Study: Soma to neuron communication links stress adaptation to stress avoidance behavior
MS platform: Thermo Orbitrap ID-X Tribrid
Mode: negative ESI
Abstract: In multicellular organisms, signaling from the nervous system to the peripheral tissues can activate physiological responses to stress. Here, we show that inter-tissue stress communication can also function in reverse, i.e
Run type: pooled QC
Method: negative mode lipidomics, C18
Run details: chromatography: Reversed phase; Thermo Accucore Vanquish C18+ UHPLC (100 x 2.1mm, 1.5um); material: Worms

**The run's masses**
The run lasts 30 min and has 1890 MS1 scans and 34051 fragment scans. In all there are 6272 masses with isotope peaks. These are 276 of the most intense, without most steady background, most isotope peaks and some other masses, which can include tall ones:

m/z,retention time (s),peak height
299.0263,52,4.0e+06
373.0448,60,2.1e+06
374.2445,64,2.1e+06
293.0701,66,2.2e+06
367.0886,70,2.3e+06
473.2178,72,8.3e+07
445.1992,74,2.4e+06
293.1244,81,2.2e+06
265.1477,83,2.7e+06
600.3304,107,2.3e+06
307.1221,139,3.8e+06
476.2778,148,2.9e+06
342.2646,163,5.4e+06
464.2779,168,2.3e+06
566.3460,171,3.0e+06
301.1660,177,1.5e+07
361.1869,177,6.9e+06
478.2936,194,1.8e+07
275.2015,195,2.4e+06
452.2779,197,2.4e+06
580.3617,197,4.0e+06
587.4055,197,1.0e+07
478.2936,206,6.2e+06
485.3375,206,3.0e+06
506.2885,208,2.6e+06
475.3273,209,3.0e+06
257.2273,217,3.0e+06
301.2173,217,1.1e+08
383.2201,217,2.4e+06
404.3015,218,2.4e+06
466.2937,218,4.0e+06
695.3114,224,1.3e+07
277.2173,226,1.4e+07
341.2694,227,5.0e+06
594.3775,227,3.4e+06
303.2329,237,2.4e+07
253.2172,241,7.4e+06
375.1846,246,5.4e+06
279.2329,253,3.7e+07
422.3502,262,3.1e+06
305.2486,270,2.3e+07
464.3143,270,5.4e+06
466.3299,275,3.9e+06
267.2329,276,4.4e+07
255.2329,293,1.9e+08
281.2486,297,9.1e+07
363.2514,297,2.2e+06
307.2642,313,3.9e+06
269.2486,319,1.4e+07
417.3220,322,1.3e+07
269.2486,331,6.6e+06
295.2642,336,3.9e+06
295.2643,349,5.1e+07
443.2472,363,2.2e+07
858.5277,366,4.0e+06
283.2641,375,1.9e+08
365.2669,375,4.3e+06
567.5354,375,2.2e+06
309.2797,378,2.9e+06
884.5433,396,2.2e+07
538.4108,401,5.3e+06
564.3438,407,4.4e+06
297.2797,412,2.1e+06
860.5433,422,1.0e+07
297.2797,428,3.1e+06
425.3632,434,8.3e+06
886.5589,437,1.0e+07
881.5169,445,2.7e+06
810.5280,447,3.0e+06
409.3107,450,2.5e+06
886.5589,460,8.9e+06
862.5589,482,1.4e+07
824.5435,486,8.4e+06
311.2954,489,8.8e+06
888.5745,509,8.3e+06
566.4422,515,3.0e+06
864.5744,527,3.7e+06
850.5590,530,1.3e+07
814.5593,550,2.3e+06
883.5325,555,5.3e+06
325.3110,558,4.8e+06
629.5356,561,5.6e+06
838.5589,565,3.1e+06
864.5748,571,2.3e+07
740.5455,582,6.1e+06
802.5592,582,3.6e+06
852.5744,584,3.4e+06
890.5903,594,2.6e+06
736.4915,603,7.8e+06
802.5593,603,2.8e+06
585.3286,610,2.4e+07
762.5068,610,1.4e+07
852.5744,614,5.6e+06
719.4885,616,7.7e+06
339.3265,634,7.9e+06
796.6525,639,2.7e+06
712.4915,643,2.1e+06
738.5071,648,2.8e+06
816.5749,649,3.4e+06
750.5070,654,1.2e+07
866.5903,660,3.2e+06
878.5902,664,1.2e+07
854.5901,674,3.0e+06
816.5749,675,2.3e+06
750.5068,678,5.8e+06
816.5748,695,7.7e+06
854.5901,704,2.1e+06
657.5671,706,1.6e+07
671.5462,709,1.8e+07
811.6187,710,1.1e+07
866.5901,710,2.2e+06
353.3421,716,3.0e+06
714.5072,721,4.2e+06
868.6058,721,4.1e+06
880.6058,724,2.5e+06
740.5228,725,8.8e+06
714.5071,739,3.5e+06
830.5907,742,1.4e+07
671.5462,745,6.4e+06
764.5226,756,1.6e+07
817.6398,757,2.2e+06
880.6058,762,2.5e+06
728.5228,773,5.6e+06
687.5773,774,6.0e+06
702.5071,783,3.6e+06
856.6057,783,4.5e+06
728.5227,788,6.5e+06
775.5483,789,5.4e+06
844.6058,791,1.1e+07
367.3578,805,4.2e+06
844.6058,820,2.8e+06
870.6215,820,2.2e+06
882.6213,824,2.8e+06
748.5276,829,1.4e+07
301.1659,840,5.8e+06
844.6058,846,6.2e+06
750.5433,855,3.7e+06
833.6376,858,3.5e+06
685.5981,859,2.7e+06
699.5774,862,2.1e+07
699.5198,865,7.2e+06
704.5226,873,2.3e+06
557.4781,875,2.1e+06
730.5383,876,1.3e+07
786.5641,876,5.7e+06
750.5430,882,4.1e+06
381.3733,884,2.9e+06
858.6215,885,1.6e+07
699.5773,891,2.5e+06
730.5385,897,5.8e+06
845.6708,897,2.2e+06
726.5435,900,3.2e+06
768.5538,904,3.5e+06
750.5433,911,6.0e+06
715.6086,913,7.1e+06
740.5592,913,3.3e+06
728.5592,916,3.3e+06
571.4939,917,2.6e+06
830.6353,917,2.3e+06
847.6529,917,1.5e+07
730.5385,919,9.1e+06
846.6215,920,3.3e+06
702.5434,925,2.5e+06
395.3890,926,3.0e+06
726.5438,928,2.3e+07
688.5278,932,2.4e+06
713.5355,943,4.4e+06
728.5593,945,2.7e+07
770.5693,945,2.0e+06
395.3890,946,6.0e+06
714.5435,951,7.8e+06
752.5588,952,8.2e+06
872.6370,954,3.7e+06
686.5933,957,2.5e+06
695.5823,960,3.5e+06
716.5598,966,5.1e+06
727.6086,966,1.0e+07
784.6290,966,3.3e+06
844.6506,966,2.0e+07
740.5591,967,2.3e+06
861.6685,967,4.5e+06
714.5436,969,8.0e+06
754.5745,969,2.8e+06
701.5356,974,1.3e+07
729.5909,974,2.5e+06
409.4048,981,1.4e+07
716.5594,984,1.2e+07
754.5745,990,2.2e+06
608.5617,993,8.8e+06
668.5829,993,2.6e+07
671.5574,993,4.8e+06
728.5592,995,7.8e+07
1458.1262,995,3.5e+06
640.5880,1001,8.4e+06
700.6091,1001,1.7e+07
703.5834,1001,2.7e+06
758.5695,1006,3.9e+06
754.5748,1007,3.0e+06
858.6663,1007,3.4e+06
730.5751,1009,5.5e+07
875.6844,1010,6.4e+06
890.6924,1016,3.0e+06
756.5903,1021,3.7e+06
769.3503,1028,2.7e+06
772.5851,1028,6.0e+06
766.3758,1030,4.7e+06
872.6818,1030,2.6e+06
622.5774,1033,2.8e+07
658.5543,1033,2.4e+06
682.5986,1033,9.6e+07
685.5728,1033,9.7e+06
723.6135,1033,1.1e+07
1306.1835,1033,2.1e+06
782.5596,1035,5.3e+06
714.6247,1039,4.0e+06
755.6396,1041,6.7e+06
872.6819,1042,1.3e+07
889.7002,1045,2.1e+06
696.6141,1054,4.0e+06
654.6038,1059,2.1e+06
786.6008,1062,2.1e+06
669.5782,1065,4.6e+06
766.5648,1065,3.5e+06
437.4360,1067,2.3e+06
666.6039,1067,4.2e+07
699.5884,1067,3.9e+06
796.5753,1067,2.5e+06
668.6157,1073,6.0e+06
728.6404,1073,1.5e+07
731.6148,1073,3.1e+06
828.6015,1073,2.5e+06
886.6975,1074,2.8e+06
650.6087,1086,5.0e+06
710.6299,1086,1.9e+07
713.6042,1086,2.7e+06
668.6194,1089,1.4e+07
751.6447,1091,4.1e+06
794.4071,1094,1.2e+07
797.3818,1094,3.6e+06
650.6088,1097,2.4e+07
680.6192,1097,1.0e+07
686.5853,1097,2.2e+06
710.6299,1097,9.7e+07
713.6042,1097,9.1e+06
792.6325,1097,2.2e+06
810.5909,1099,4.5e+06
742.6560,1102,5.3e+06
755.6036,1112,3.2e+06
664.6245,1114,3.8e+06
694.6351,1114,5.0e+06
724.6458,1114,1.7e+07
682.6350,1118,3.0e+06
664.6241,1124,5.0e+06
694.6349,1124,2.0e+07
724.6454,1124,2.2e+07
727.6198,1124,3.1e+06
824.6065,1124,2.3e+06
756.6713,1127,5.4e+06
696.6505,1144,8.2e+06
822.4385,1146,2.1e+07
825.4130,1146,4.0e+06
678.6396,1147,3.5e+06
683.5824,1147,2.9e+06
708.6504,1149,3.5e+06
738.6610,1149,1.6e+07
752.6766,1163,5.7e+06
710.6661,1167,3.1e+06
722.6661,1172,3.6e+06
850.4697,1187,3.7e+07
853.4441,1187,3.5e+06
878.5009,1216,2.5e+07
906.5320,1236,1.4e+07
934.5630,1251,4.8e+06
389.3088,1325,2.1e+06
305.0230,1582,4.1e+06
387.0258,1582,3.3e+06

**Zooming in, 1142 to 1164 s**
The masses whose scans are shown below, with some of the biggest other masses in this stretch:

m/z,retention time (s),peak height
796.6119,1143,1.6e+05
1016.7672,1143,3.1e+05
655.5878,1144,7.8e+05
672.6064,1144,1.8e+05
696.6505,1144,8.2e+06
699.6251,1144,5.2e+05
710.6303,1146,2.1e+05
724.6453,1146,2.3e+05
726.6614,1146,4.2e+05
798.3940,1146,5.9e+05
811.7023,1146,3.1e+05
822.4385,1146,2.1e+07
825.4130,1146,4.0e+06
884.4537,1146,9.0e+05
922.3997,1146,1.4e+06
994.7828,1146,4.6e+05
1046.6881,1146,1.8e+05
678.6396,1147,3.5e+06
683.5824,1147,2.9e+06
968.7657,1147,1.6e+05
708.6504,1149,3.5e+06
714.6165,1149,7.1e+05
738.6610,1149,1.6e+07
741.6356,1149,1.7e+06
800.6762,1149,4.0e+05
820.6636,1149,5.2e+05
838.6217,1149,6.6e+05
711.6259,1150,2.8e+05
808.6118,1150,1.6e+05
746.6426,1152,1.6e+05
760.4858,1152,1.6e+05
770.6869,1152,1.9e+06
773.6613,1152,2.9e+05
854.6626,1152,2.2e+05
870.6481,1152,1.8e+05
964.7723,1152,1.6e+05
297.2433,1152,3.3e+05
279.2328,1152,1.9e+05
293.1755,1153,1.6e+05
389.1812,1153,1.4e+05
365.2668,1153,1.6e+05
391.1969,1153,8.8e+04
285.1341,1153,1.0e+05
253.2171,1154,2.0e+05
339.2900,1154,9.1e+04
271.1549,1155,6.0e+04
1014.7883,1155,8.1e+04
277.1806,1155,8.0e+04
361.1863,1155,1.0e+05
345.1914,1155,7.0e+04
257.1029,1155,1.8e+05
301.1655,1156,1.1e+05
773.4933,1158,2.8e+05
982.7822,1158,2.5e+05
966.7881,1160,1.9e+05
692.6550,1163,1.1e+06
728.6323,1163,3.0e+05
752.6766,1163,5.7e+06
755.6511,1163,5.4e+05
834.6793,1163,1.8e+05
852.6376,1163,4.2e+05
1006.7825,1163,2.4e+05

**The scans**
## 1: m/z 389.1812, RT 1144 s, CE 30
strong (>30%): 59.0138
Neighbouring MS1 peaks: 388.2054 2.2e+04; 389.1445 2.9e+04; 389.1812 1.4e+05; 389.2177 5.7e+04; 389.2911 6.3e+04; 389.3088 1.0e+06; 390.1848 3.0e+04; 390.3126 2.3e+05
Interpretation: Composition C18H29O9-; not identified further. This scan alone may not settle the call. (p = 0.95) The spectrum may be mixed.
Fragment ions: 59.0138: C2H3O2-

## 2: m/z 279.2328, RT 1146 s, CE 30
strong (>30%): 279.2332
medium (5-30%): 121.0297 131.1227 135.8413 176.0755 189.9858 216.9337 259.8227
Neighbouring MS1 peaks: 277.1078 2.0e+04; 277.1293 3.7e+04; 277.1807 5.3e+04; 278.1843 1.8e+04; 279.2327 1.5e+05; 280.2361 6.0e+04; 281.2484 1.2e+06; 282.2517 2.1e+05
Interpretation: Ion formula probably C18H31O2-. This ion alone may not settle the call.

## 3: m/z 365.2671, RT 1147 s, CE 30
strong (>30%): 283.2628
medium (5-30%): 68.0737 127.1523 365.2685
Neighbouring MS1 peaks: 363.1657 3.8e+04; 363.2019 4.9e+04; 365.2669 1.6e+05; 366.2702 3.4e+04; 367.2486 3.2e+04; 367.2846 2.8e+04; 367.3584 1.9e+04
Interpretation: Ion formula probably C20H38NaO4-. This ion alone may not settle the call.

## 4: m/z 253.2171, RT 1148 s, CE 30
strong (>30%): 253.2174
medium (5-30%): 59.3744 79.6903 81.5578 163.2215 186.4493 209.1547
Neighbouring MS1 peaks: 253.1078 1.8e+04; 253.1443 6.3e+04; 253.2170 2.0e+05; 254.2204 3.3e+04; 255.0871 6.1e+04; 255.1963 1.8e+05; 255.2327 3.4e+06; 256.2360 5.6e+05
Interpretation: Composition C16H29O2-; not identified further. This scan alone may not settle the call.

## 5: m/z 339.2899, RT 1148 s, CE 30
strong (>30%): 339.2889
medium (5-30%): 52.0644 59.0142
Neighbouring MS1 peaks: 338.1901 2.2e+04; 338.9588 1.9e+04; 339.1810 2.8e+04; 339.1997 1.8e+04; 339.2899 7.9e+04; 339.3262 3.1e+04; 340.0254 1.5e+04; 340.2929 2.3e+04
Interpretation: Ion formula probably C21H39O3-. This scan alone may not settle the call. (p = 0.87) The spectrum may be mixed.
Fragment ions: 339.2889: precursor; 59.0142: C2H3O2-

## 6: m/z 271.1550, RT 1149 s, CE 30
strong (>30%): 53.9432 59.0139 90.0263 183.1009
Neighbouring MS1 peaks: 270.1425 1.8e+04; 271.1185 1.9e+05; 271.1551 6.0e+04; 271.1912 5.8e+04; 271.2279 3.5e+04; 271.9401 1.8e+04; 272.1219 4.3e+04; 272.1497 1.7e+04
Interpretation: Ion formula probably C14H23O5-. This scan alone may not settle the call. The spectrum may be mixed.

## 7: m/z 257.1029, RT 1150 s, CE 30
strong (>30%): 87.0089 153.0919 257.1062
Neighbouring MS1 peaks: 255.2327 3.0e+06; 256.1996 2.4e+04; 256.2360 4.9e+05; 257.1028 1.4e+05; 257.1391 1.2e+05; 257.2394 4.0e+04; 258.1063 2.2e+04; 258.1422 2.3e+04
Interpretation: Composition C12H17O6-; not identified further. (p = 0.94).
Fragment ions: 153.0919: C9H13O2-; 87.0089: C3H3O3-

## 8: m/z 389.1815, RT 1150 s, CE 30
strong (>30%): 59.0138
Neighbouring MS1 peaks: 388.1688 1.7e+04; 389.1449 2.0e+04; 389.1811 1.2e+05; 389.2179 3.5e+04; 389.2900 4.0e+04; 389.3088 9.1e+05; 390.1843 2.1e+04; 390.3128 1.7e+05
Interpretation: Composition C18H29O9-; not identified further. This scan alone may not settle the call. (p = 0.95) The spectrum may be mixed.
Fragment ions: 59.0138: C2H3O2-

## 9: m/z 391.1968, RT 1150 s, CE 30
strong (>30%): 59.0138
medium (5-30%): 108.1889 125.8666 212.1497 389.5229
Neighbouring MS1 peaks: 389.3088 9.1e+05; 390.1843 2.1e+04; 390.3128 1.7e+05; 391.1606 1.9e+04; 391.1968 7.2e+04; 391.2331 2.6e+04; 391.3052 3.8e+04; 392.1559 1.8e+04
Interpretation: Ion formula probably C18H31O9-. (p = 0.74) The spectrum may be mixed.
Fragment ions: 59.0138: C2H3O2-

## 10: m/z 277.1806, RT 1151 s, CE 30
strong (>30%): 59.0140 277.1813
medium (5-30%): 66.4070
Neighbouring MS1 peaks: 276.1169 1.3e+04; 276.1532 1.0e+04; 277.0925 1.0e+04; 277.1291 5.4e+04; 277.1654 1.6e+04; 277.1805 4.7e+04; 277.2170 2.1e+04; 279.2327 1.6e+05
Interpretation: C17H25O3-; most likely C17H26O3 as [M-H]-. No structure assigned. This scan alone may not settle the call. (p = 0.81) The spectrum may be mixed.
Fragment ions: 277.1813: precursor; 59.0140: C2H3O2-

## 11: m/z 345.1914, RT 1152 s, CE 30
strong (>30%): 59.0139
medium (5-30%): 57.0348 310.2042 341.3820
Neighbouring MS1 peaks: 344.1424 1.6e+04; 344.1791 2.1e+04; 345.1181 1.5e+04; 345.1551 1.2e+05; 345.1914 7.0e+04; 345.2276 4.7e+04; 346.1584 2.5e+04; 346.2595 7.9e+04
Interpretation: Composition C17H29O7-; not identified further. (p = 0.95).
Fragment ions: 59.0139: C2H3O2-; 57.0348: C3H5O-

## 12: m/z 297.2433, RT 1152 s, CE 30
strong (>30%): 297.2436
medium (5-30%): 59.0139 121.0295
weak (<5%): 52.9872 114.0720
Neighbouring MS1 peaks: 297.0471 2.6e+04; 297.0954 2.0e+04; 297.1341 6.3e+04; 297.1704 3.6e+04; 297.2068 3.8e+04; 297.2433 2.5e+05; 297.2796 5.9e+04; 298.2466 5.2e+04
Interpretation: Composition C18H33O3-; not identified further. The spectrum may be mixed.

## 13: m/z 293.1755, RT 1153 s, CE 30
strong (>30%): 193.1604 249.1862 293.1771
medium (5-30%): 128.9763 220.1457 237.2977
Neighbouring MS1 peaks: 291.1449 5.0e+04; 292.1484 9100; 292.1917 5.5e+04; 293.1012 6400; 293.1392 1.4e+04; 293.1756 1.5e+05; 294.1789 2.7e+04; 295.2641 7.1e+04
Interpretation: C17H25O4-; most likely C17H26O4 as [M-H]-. No structure assigned. (p = 0.71).
Fragment ions: 293.1771: precursor; 249.1862: C16H25O2-; 193.1604: C13H21O-

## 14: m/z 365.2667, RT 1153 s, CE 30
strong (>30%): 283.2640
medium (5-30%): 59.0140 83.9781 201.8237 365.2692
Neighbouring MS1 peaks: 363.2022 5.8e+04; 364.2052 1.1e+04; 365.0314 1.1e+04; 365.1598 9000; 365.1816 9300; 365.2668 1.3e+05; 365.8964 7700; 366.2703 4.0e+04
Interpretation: Ion formula probably C20H38NaO4-. This ion alone may not settle the call. (p = 0.76).
Fragment ions: 365.2692: precursor; 283.2640: C18H35O2-; 59.0140: C2H3O2-

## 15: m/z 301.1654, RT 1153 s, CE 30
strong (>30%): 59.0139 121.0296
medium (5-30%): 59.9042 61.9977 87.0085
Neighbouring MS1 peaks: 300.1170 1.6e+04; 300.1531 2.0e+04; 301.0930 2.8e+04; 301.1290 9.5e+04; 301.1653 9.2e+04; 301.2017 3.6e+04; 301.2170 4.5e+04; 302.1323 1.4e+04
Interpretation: Composition C15H25O6-; not identified further. (p = 0.95).
Fragment ions: 121.0296: C7H5O2-; 87.0085: C3H3O3-; 59.0139: C2H3O2-

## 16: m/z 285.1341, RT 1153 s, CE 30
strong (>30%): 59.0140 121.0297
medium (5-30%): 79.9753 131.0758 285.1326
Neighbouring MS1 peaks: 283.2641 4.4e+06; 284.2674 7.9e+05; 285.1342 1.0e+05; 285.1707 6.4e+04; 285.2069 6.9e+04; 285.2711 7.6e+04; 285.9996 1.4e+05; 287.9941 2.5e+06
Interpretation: Composition C14H21O6-; not identified further. (p = 0.92).
Fragment ions: 285.1326: precursor; 121.0297: C7H5O2-; 59.0140: C2H3O2-

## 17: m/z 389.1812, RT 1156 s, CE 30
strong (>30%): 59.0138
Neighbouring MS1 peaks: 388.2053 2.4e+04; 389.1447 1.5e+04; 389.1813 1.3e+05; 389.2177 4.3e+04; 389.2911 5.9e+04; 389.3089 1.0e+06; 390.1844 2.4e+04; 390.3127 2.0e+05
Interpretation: Composition C18H29O9-; not identified further. (p = 0.97).
Fragment ions: 59.0138: C2H3O2-

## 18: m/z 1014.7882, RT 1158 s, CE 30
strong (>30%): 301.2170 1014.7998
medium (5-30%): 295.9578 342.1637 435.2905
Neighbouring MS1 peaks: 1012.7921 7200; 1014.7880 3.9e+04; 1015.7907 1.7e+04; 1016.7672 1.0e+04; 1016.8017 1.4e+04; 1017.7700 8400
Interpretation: C61H109NO8P-; most likely C61H110NO8P as [M-H]-. No structure assigned. (p = 0.72).
Possible structures for C61H110NO8P [M-H]- (probability): CCC=CCC=CCC=CCC=CCC=CCCCC(=O)OC(COC=CCCCCCCCCCCCCCCCCCCCCCCCCCCCC)COP(=O)(O)OCCNC(=O)CCCCC (9%); CCC=CCC=CCC=CCC=CCC=CCCCC(=O)OC(COC=CCCCCCCCCCCCCCCCCCCCCCCCCCC)COP(=O)(O)OCCNC(=O)CCCCCCC (8%); CCC=CCC=CCC=CCC=CCC=CCCCC(=O)OC(COC=CCCCCCCCCCCCCCCCCCCCCCC)COP(=O)(O)OCCNC(=O)CCCCCCCCCCC (7%); CCC=CCC=CCC=CCC=CCC=CCCCC(=O)OC(COC=CCCCCCCCCCCCCCCCCCCCC)COP(=O)(O)OCCNC(=O)CCCCCCCCCCCCC (7%); CCC=CCC=CCC=CCC=CCC=CCCCC(=O)OC(COC=CCCCCCCCCCCCCCCCCCCCCCCCC)COP(=O)(O)OCCNC(=O)CCCCCCCCC (5%); none of these (64%)
Fragment ions: 1014.7998: precursor; 435.2905: C29H39O3-; 301.2170: C20H29O2-

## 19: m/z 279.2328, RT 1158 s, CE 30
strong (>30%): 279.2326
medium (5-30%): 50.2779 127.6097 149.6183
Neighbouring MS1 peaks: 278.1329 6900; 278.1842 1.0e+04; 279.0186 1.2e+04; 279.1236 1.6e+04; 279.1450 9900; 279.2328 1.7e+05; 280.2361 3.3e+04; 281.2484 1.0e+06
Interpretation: Ion formula probably C18H31O2-. May be an in-source fragment.

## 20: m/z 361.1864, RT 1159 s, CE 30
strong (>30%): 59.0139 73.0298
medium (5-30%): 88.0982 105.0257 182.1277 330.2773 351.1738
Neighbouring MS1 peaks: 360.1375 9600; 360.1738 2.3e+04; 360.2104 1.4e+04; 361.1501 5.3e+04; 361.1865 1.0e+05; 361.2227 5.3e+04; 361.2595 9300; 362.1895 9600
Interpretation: Composition C17H29O8-; not identified further. (p = 0.91).
Fragment ions: 73.0298: C3H5O2-; 59.0139: C2H3O2-

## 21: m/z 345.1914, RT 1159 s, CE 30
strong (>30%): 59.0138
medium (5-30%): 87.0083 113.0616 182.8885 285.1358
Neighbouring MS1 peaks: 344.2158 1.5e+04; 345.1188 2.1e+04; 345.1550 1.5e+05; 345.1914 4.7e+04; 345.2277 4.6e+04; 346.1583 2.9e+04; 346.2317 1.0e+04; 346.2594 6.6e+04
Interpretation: Composition C17H29O7-; not identified further. (p = 0.94).
Fragment ions: 113.0616: C6H9O2-; 87.0083: C3H3O3-; 59.0138: C2H3O2-

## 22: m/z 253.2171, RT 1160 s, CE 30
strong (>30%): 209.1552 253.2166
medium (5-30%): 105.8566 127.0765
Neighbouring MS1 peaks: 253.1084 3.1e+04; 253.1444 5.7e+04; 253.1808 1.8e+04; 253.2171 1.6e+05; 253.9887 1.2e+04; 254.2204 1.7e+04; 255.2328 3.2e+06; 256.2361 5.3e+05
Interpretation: Composition C16H29O2-; not identified further. May be an in-source fragment. (p = 0.98).
Fragment ions: 253.2166: precursor; 209.1552: C13H21O2-; 127.0765: C7H11O2-

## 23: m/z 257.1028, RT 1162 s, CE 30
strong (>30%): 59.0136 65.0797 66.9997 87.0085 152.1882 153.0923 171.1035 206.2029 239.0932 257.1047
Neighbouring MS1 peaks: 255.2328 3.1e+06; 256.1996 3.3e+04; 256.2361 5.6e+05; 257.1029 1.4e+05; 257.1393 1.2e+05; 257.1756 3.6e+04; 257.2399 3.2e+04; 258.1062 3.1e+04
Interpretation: Composition C12H17O6-; not identified further. (p = 0.91).
Possible structures for C12H18O6 [M-H]- (probability): Hexylitaconic acid E, C=C(C(=O)O)C(CCCCCOC(C)=O)C(=O)O (8%); 3,5-diacetyloxy-4-methylcyclohexane-1-carboxylic acid, CC(=O)OC1CC(C(=O)O)CC(OC(C)=O)C1C (5%); none of these (87%)
Fragment ions: 257.1047: precursor; 239.0932: C12H15O5-; 171.1035: C9H15O3-; 153.0923: C9H13O2-; 87.0085: C3H3O3-; 59.0136: C2H3O2-

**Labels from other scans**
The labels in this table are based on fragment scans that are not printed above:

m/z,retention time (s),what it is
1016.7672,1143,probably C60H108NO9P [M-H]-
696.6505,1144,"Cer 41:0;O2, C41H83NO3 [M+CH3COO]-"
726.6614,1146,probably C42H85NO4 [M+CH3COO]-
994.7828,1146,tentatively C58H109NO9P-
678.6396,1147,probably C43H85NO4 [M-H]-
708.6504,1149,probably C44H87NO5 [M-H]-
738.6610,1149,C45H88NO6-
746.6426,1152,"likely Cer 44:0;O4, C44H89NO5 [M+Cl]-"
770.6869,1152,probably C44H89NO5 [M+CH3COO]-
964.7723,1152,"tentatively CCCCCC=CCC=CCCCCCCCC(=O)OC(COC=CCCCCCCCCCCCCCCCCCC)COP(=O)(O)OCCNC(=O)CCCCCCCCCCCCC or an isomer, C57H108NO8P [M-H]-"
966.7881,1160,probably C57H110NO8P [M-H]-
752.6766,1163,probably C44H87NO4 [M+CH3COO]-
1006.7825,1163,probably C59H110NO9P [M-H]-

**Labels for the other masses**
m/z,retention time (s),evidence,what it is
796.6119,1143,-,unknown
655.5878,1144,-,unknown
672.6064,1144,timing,probably [M+Cl]- of the molecule that gives 696.6505 (Cer 41:0;O2)
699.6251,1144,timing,probably [M+NO3]- of the molecule that gives 696.6505 (Cer 41:0;O2)
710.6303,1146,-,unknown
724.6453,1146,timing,probably [M+HCOO]- of the molecule that gives 678.6396 (C43H85NO4)
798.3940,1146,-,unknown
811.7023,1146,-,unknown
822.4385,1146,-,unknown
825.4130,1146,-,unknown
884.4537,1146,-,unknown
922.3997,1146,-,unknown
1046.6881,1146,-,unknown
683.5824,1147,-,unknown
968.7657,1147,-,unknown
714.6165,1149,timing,probably [M+Cl]- of the molecule that gives 678.6396 (C43H85NO4)
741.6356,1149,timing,probably [M+NO3]- of the molecule that gives 678.6396 (C43H85NO4)
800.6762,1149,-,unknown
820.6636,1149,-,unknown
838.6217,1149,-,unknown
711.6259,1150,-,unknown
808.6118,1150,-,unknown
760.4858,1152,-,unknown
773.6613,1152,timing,probably [M+NO3]- of the molecule that gives 746.6426 (likely Cer 44:0;O4)
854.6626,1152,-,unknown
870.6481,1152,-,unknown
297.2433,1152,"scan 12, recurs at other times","probably C18H33O3- (the spectrum may be mixed) (perhaps background, or a peak's tail)"
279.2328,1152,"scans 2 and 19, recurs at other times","tentatively C18H31O2- (perhaps background, or a peak's tail)"
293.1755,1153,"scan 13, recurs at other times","probably C17H26O4 [M-H]- (perhaps background, or a peak's tail)"
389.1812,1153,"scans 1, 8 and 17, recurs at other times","probably C18H29O9- (the spectrum may be mixed) (perhaps background, or a peak's tail)"
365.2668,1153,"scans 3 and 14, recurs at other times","tentatively C20H38NaO4- (perhaps background, or a peak's tail)"
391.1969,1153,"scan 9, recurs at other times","tentatively C18H31O9- (the spectrum may be mixed) (perhaps background, or a peak's tail)"
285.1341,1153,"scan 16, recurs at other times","C14H21O6- (perhaps background, or a peak's tail)"
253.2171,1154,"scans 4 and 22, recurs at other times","probably C16H29O2- (perhaps background, or a peak's tail)"
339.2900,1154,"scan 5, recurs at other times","tentatively C21H39O3- (the spectrum may be mixed) (perhaps background, or a peak's tail)"
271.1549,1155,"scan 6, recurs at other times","tentatively C14H23O5- (the spectrum may be mixed) (perhaps background, or a peak's tail)"
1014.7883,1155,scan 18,probably C61H110NO8P [M-H]-
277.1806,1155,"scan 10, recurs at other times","probably C17H26O3 [M-H]- (the spectrum may be mixed) (perhaps background, or a peak's tail)"
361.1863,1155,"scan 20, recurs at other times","C17H29O8- (perhaps background, or a peak's tail)"
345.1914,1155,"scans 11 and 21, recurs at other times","C17H29O7- (perhaps background, or a peak's tail)"
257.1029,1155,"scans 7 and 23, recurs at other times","C12H17O6- (perhaps background, or a peak's tail)"
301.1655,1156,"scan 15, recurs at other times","C15H25O6- (perhaps background, or a peak's tail)"
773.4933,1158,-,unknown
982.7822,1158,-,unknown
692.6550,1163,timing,probably [M-H]- of the molecule that gives 752.6766 (C44H87NO4)
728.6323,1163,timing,probably [M+Cl]- of the molecule that gives 752.6766 (C44H87NO4)
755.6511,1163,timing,probably [M+NO3]- of the molecule that gives 752.6766 (C44H87NO4)
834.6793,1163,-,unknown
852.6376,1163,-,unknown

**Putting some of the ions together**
- At 1144 s, 3 masses probably come from one molecule, Cer 41:0;O2 (C41H83NO3): 696.6505 [M+CH3COO]-, 672.6064 [M+Cl]- and 699.6251 [M+NO3]-.
- At 1147 s, 4 masses probably come from one molecule, C43H85NO4: 678.6396 [M-H]-, 724.6453 [M+HCOO]-, 714.6165 [M+Cl]- and 741.6356 [M+NO3]-.
- At 1152 s, 2 masses probably come from one molecule, likely Cer 44:0;O4 (C44H89NO5): 746.6426 [M+Cl]- and 773.6613 [M+NO3]-.
- At 1163 s, 4 masses probably come from one molecule, C44H87NO4: 752.6766 [M+CH3COO]-, 692.6550 [M-H]-, 728.6323 [M+Cl]- and 755.6511 [M+NO3]-.